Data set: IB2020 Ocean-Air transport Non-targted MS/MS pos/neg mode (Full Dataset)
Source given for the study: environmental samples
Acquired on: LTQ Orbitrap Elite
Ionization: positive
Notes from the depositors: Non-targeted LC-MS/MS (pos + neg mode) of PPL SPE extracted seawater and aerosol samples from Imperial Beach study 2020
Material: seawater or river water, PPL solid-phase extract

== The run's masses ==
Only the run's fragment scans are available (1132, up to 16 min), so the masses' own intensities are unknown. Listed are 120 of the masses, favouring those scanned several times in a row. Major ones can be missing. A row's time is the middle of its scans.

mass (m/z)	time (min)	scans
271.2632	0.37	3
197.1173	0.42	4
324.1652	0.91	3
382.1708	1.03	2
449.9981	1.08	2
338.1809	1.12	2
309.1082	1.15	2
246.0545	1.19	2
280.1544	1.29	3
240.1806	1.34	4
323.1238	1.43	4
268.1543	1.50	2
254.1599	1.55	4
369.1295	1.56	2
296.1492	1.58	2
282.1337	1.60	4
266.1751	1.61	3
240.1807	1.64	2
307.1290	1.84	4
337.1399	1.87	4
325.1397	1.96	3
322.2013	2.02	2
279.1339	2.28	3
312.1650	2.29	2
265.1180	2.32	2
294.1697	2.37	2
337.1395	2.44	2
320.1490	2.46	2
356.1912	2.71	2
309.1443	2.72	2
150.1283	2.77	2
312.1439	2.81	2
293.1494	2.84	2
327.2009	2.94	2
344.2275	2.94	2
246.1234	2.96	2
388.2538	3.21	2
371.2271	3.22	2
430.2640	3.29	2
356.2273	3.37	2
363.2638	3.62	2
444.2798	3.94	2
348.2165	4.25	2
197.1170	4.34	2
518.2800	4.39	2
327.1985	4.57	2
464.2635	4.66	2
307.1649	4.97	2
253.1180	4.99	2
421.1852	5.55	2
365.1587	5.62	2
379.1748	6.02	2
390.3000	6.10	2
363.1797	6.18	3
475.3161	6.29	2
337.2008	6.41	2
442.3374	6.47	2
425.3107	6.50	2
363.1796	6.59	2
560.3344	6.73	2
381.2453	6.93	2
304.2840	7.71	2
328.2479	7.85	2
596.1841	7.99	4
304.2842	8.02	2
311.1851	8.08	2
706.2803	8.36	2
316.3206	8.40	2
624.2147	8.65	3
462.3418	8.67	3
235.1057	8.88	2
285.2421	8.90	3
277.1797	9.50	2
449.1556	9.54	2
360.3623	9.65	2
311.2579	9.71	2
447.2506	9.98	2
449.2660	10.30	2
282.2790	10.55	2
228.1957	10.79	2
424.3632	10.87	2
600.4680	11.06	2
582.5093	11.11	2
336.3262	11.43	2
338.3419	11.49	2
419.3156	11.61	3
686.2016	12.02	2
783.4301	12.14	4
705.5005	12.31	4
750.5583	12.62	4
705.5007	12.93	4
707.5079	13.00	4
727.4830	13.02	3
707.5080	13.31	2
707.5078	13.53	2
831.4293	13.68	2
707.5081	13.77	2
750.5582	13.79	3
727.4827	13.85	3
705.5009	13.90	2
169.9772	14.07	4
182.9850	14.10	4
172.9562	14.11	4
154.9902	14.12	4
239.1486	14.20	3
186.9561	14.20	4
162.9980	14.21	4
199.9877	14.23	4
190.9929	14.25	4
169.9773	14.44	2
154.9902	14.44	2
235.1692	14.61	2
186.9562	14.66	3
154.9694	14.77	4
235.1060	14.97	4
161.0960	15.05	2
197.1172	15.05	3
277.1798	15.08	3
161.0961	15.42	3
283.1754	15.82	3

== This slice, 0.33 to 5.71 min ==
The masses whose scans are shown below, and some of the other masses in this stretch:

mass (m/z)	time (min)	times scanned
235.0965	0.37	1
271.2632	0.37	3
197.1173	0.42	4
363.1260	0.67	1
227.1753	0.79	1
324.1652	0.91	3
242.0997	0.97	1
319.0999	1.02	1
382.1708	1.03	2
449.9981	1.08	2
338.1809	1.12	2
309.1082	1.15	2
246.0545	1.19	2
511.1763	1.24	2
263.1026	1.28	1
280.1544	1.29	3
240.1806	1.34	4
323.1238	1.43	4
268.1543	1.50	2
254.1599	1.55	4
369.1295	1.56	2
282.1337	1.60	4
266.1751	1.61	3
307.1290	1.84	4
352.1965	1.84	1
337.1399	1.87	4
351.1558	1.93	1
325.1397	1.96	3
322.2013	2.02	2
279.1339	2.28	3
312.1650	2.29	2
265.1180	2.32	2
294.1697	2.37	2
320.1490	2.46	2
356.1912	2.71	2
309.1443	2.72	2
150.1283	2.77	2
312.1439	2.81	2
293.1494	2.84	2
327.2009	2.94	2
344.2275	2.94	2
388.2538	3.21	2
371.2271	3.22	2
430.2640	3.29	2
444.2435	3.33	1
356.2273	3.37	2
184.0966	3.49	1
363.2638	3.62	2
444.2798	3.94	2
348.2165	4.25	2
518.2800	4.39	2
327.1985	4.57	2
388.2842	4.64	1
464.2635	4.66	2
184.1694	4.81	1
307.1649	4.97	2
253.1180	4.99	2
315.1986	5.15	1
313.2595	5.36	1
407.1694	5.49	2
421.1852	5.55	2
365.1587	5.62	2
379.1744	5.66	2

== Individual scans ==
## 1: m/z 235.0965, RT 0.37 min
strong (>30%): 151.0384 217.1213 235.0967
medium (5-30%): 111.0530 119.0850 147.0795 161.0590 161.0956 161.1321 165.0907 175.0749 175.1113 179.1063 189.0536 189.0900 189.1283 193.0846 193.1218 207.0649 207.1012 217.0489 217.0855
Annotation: The ion is C13H15O4+. Confidence 0.99.
Annotated peaks: 235.0967 = C13H15O4+ precursor; 217.0855 = C13H13O3+; 207.1012 = C12H15O3+; 207.0649 = C11H11O4+; 193.0846 = C11H13O3+; 189.0900 = C12H13O2+; 189.0536 = C11H9O3+; 179.1063 = C11H15O2+; 175.0749 = C11H11O2+; 165.0907 = C10H13O2+; 161.0956 = C11H13O+; 161.0590 = C10H9O2+; 151.0384 = C8H7O3+; 147.0795 = C10H11O+; 119.0850 = C9H11+

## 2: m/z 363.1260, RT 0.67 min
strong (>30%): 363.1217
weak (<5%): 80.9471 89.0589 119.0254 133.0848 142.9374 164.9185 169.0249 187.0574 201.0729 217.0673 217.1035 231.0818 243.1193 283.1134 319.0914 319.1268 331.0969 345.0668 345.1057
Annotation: Mass differences fit C6H10O4 to 217.0673, C6H10O5 to 201.0729. Fragments with one fitting formula: 89.0589 C4H9O2+. No confident formula. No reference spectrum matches.

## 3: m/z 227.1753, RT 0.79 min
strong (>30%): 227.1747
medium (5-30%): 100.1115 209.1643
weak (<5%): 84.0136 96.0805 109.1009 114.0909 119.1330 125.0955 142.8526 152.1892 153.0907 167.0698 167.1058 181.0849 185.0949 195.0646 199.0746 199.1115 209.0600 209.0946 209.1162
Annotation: C12H23N2O2+; most likely C12H22N2O2 as [M+H]+. No structure assigned. Confidence 0.89.
Chance of each structure for C12H22N2O2 [M+H]+: 1,8-diazacyclotetradeca-7,14-diene-7,14-diol, OC1=NCCCCCC(O)=NCCCCC1, p=24%; 1,8-diazacyclotetradecane-2,7-dione, O=C1CCCCC(=O)NCCCCCCN1, p=11%; 6-(3,4,5,6-tetrahydro-2H-azepin-7-ylamino)hexanoic acid, O=C(O)CCCCCNC1=NCCCCC1, p=6%; not listed, p=59%
Annotated peaks: 227.1747 = C12H23N2O2+ precursor; 209.1643 = C12H21N2O+; 167.1058 = C10H15O2+; 114.0909 = C6H12NO+; 109.1009 = C8H13+; 100.1115 = C6H14N+; 96.0805 = C6H10N+

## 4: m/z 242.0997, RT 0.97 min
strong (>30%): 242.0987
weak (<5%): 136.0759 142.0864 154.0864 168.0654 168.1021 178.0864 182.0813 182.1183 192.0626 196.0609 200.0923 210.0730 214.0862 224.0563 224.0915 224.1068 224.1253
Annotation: Best ion formula, uncertain: C9H17NNaO5+. Confidence 0.61.
Annotated peaks: 242.0987 = C9H17NNaO5+ precursor; 210.0730 = C8H13NNaO4+; 182.0813 = C9H12NO3+; 168.1021 = C9H14NO2+; 168.0654 = C8H10NO3+; 154.0864 = C8H12NO2+; 142.0864 = C7H12NO2+; 136.0759 = C8H10NO+

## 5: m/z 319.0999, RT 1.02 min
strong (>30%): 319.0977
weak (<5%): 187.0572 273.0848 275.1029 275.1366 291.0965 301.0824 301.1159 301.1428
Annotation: Best ion formula, uncertain: C11H20NaO9+. This scan alone may not settle the call.

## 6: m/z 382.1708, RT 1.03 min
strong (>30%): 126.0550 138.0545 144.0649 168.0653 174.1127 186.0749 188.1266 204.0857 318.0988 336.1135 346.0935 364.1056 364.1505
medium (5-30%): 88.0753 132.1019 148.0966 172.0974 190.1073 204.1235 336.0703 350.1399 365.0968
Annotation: C15H28NO10+; most likely C15H27NO10 as [M+H]+. No structure assigned. Confidence 0.78.
Chance of each structure for C15H27NO10 [M+H]+: alpha-Fucp-(1->3)-GlcpNAcOMe, COC1OC(CO)C(O)C(OC2OC(C)C(O)C(O)C2O)C1NC(C)=O, p=10%; COC1OC(CO)C(OC2OC(C)C(O)C(O)C2O)C(O)C1NC(C)=O, p=4%; not listed, p=86%
Annotated peaks: 204.0857 = C8H14NO5+; 190.1073 = C8H16NO4+; 188.1266 = C9H18NO3+; 186.0749 = C8H12NO4+; 168.0653 = C8H10NO3+; 148.0966 = C6H14NO3+; 144.0649 = C6H10NO3+; 138.0545 = C7H8NO2+; 132.1019 = C6H14NO2+; 126.0550 = C6H8NO2+; 88.0753 = C4H10NO+

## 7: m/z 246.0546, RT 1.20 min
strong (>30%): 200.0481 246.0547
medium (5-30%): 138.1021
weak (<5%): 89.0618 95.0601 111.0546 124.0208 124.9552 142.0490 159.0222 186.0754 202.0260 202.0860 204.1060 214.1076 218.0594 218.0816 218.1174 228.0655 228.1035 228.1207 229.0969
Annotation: Mass differences fit CO to 218.0594, CH2O2 to 200.0481. Fragments with one fitting formula: 138.1021 C7H12N3+, 111.0546 C5H7N2O+, 95.0601 C5H7N2+. Ranked ion formulas (unconfirmed): C8H12N3O4S+, score 0.29. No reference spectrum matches.

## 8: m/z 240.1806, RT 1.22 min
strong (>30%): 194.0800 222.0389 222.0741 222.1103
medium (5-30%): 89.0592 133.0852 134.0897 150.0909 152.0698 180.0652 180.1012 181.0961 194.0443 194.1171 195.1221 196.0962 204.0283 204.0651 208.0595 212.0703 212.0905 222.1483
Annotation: The ion is C10H26NO5+. This scan alone may not settle the call.

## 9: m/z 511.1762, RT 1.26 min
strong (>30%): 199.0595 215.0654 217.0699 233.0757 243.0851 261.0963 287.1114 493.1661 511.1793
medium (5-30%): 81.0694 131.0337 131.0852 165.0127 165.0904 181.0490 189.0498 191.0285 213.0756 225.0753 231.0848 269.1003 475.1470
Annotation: Fragments with one fitting formula: 165.0904 C10H13O2+, 131.0852 C10H11+, 81.0694 C6H9+. No confident formula. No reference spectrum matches.

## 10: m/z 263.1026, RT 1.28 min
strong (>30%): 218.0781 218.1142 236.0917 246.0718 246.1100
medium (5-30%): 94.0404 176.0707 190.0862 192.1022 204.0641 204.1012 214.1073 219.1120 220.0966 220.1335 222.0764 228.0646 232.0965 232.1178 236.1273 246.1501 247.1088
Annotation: Best ion formula, uncertain: C13H15N2O4+. The call may need more than this one scan. Much of the strong signal is not assigned to this ion.

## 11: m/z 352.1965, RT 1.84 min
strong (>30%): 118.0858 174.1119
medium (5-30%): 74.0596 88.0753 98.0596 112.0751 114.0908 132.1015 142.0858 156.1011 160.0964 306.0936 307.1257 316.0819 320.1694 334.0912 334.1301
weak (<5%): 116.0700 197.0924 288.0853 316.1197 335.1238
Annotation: C15H30NO8+; most likely C15H29NO8 as [M+H]+. No structure assigned. Confidence 0.76.
Annotated peaks: 320.1694 = C14H26NO7+; 174.1119 = C8H16NO3+; 160.0964 = C7H14NO3+; 156.1011 = C8H14NO2+; 142.0858 = C7H12NO2+; 132.1015 = C6H14NO2+; 118.0858 = C5H12NO2+; 116.0700 = C5H10NO2+; 114.0908 = C6H12NO+; 112.0751 = C6H10NO+; 98.0596 = C5H8NO+; 88.0753 = C4H10NO+; 74.0596 = C3H8NO+

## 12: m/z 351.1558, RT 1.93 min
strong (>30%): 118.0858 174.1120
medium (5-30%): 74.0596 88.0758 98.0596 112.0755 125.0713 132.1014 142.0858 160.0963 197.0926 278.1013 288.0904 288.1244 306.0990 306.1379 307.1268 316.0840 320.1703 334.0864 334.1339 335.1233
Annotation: Fragments with one fitting formula: 174.1120 C8H16NO3+, 160.0963 C7H14NO3+, 142.0858 C7H12NO2+, 132.1014 C6H14NO2+, 118.0858 C5H12NO2+, 112.0755 C6H10NO+, 98.0596 C5H8NO+, 88.0758 C4H10NO+, 74.0596 C3H8NO+. No confident formula. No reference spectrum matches.

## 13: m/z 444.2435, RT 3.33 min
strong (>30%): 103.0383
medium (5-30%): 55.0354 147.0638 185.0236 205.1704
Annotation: Best ion formula, uncertain: C18H38NO11+. Confidence 0.83.
Annotated peaks: 147.0638 = C6H11O4+; 103.0383 = C4H7O3+

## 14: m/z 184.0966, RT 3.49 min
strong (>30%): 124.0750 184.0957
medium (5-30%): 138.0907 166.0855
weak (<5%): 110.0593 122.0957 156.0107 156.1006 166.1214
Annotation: C9H14NO3+; most likely C9H13NO3 as [M+H]+. No structure assigned. Confidence 0.90.
Chance of each structure for C9H13NO3 [M+H]+: CC1(C)OC(=O)C2C(=O)NCCC21, p=7%; O=C(O)CC12CCCN1C(=O)CC2 (in silico), p=4%; not listed, p=89%
Annotated peaks: 184.0957 = C9H14NO3+ precursor; 166.0855 = C9H12NO2+; 138.0907 = C8H12NO+; 124.0750 = C7H10NO+; 110.0593 = C6H8NO+

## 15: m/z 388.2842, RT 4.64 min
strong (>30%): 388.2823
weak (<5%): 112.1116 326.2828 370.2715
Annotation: The ion is C24H38NO3+. Confidence 1.00.
Annotated peaks: 388.2823 = C24H38NO3+ precursor; 370.2715 = C24H36NO2+; 326.2828 = C23H36N+; 112.1116 = C7H14N+

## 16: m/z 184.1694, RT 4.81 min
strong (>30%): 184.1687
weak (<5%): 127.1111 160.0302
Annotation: The ion is C11H22NO+. Confidence 1.00.
Chance of each structure: N-(2-hydroxypropyl)octanamide, CCCCCCCC(=O)NCC(C)O as [M+H-H2O]+, p=5%; N-cyclopropyloctanamide, CCCCCCCC(=O)NC1CC1 as [M+H]+, p=4%; N-(3-hydroxypropyl)octanamide, CCCCCCCC(=O)NCCCO as [M+H-H2O]+ (in silico), p=3%; not listed, p=88%
Annotated peaks: 184.1687 = C11H22NO+ precursor; 127.1111 = C8H15O+

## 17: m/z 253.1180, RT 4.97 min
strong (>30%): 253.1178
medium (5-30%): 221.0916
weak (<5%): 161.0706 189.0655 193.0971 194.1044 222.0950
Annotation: C12H17N2O4+; most likely C12H16N2O4 as [M+H]+. No structure assigned. Confidence 0.98. Class: Benzene and substituted derivatives.
Chance of each structure for C12H16N2O4 [M+H]+: COC(=O)Nc1cc(C)c(NC(=O)OC)cc1C (in silico), p=11%; methyl 3-[5-(3-methoxy-3-oxopropyl)pyrazin-2-yl]propanoate, COC(=O)CCc1cnc(CCC(=O)OC)cn1, p=7%; COC(=O)CCc1cnc(CCC(=O)OC)nc1, p=3%; not listed, p=79%
Annotated peaks: 253.1178 = C12H17N2O4+ precursor; 221.0916 = C11H13N2O3+; 193.0971 = C10H13N2O2+; 189.0655 = C10H9N2O2+; 161.0706 = C9H9N2O+

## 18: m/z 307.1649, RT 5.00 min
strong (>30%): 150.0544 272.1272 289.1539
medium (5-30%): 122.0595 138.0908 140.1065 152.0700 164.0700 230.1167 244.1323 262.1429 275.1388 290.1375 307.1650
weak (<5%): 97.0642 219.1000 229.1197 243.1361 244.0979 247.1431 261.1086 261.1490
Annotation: The ion is C16H23N2O4+. Confidence 0.98.
Annotated peaks: 307.1650 = C16H23N2O4+ precursor; 290.1375 = C16H20NO4+; 289.1539 = C16H21N2O3+; 272.1272 = C16H18NO3+; 262.1429 = C15H20NO3+; 244.1323 = C15H18NO2+; 230.1167 = C14H16NO2+; 164.0700 = C9H10NO2+; 152.0700 = C8H10NO2+; 150.0544 = C8H8NO2+; 140.1065 = C8H14NO+; 138.0908 = C8H12NO+; 122.0595 = C7H8NO+; 97.0642 = C6H9O+

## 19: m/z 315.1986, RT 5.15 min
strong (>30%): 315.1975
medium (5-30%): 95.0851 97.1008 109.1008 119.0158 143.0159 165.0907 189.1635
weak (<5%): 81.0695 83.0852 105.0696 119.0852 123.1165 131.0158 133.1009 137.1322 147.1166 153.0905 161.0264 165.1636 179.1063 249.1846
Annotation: Level 4: C17H31O3S+.
Annotated peaks: 315.1975 = C17H31O3S+ precursor; 249.1846 = C16H25O2+; 189.1635 = C14H21+; 179.1063 = C11H15O2+; 165.1636 = C12H21+; 165.0907 = C10H13O2+; 161.0264 = C6H9O3S+; 153.0905 = C9H13O2+; 147.1166 = C11H15+; 143.0159 = C6H7O2S+; 137.1322 = C10H17+; 133.1009 = C10H13+; 131.0158 = C5H7O2S+; 123.1165 = C9H15+; 119.0852 = C9H11+; 119.0158 = C4H7O2S+; 109.1008 = C8H13+; 105.0696 = C8H9+; 97.1008 = C7H13+; 95.0851 = C7H11+; 83.0852 = C6H11+; 81.0695 = C6H9+

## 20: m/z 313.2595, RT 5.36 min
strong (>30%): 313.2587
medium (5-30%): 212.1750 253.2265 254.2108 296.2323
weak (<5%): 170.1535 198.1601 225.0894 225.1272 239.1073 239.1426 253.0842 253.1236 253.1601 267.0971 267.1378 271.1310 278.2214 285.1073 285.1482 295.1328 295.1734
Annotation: C16H33N4O2+; most likely C16H32N4O2 as [M+H]+. No structure assigned. Confidence 0.77.
Annotated peaks: 313.2587 = C16H33N4O2+ precursor; 296.2323 = C16H30N3O2+; 278.2214 = C16H28N3O+; 254.2108 = C15H28NO2+; 253.2265 = C15H29N2O+; 212.1750 = C11H22N3O+; 198.1601 = C10H20N3O+; 170.1535 = C10H20NO+

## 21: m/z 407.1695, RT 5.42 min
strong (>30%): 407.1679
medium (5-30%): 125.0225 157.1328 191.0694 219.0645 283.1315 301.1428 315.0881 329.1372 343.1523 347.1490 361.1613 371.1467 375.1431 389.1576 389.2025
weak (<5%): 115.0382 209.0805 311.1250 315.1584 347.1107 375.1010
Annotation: C21H27O8+; most likely C21H26O8 as [M+H]+. No structure assigned. Confidence 0.80.
Annotated peaks: 407.1679 = C21H27O8+ precursor; 389.1576 = C21H25O7+; 375.1431 = C20H23O7+; 371.1467 = C21H23O6+; 347.1107 = C18H19O7+; 343.1523 = C20H23O5+; 329.1372 = C19H21O5+; 315.1584 = C19H23O4+; 301.1428 = C18H21O4+; 283.1315 = C18H19O3+; 219.0645 = C12H11O4+; 209.0805 = C11H13O4+; 191.0694 = C11H11O3+; 125.0225 = C6H5O3+; 115.0382 = C5H7O3+

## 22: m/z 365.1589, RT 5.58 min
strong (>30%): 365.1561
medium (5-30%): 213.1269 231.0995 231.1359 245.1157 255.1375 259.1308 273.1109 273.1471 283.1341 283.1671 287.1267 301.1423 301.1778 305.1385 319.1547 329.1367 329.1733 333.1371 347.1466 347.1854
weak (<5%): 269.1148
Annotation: C19H25O7+; most likely C19H24O7 as [M+H]+. No structure assigned. Confidence 0.92.
Annotated peaks: 365.1561 = C19H25O7+ precursor; 347.1466 = C19H23O6+; 329.1367 = C19H21O5+; 301.1423 = C18H21O4+; 287.1267 = C17H19O4+; 273.1471 = C17H21O3+; 273.1109 = C16H17O4+; 259.1308 = C16H19O3+; 255.1375 = C17H19O2+; 245.1157 = C15H17O3+; 231.1359 = C15H19O2+; 213.1269 = C15H17O+

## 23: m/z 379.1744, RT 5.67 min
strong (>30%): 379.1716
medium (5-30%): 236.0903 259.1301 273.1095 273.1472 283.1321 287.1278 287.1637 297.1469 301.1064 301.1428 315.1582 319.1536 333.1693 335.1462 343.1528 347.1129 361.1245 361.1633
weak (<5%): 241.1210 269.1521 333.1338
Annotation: C20H27O7+; most likely C20H26O7 as [M+H]+. No structure assigned. Confidence 0.96.
Annotated peaks: 379.1716 = C20H27O7+ precursor; 361.1633 = C20H25O6+; 343.1528 = C20H23O5+; 335.1462 = C18H23O6+; 333.1693 = C19H25O5+; 319.1536 = C18H23O5+; 315.1582 = C19H23O4+; 301.1428 = C18H21O4+; 301.1064 = C17H17O5+; 297.1469 = C19H21O3+; 287.1637 = C18H23O3+; 283.1321 = C18H19O3+; 273.1472 = C17H21O3+; 269.1521 = C18H21O2+; 241.1210 = C16H17O2+

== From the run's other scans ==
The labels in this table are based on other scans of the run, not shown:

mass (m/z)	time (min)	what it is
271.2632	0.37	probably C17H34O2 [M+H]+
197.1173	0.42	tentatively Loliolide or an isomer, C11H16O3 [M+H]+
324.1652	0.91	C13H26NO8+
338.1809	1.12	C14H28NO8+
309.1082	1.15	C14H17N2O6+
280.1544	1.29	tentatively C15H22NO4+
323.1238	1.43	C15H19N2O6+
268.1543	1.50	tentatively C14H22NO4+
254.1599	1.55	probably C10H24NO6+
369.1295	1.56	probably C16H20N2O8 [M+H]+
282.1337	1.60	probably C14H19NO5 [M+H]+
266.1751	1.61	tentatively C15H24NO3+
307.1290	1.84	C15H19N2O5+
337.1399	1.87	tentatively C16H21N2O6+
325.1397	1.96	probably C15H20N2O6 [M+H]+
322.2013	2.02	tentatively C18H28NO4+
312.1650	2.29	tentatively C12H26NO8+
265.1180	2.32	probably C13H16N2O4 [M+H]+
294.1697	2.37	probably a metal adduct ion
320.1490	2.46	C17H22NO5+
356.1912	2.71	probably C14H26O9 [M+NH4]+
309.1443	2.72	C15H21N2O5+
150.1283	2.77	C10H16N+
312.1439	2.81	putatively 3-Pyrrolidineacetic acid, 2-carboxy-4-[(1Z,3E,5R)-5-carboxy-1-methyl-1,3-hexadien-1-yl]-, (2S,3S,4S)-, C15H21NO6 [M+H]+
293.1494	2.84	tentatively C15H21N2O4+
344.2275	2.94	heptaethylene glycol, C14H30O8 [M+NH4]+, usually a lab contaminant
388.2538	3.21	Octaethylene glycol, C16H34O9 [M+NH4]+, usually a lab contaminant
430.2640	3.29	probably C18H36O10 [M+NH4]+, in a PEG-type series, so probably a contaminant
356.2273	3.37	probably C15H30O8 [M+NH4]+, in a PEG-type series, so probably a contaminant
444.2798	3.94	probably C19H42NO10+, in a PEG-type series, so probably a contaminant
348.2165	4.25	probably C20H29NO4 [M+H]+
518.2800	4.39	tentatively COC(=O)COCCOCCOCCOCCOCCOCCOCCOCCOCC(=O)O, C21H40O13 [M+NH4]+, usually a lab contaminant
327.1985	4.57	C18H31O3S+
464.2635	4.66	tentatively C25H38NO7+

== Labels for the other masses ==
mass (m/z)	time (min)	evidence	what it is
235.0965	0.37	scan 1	C13H15O4+
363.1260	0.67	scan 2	not assigned
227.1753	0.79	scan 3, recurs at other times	probably C12H22N2O2 [M+H]+ (perhaps background, or a peak's tail)
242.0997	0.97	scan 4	tentatively C9H17NNaO5+
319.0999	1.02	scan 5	tentatively C11H20NaO9+
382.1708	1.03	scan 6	probably C15H27NO10 [M+H]+
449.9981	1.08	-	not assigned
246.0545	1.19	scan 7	not assigned
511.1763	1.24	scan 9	not assigned
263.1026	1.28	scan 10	tentatively C13H15N2O4+ (the spectrum may be mixed)
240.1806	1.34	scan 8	probably C10H26NO5+, in a PEG-type series, so probably a contaminant
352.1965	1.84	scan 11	probably C15H29NO8 [M+H]+
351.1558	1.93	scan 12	not assigned
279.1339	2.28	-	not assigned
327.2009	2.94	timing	probably [M+H]+ of the molecule that gives 344.2275 (heptaethylene glycol), usually a lab contaminant
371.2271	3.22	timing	probably [M+H]+ of the molecule that gives 388.2538 (Octaethylene glycol), usually a lab contaminant
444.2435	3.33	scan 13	tentatively C18H38NO11+
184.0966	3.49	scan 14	probably C9H13NO3 [M+H]+
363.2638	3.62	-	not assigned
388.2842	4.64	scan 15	C24H38NO3+
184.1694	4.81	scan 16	C11H22NO+
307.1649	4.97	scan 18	C16H23N2O4+
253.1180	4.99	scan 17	probably C12H16N2O4 [M+H]+
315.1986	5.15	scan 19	C17H31O3S+
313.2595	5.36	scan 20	probably C16H32N4O2 [M+H]+
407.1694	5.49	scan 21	probably C21H26O8 [M+H]+
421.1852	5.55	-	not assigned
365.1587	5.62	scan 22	probably C19H24O7 [M+H]+
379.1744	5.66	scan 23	probably C20H26O7 [M+H]+

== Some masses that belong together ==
- At 2.94 min, 2 masses probably come from one molecule, heptaethylene glycol (C14H30O8), usually a lab contaminant: 344.2275 [M+NH4]+ and 327.2009 [M+H]+.
- At 3.21 min, 2 masses probably come from one molecule, Octaethylene glycol (C16H34O9), usually a lab contaminant: 388.2538 [M+NH4]+ and 371.2271 [M+H]+.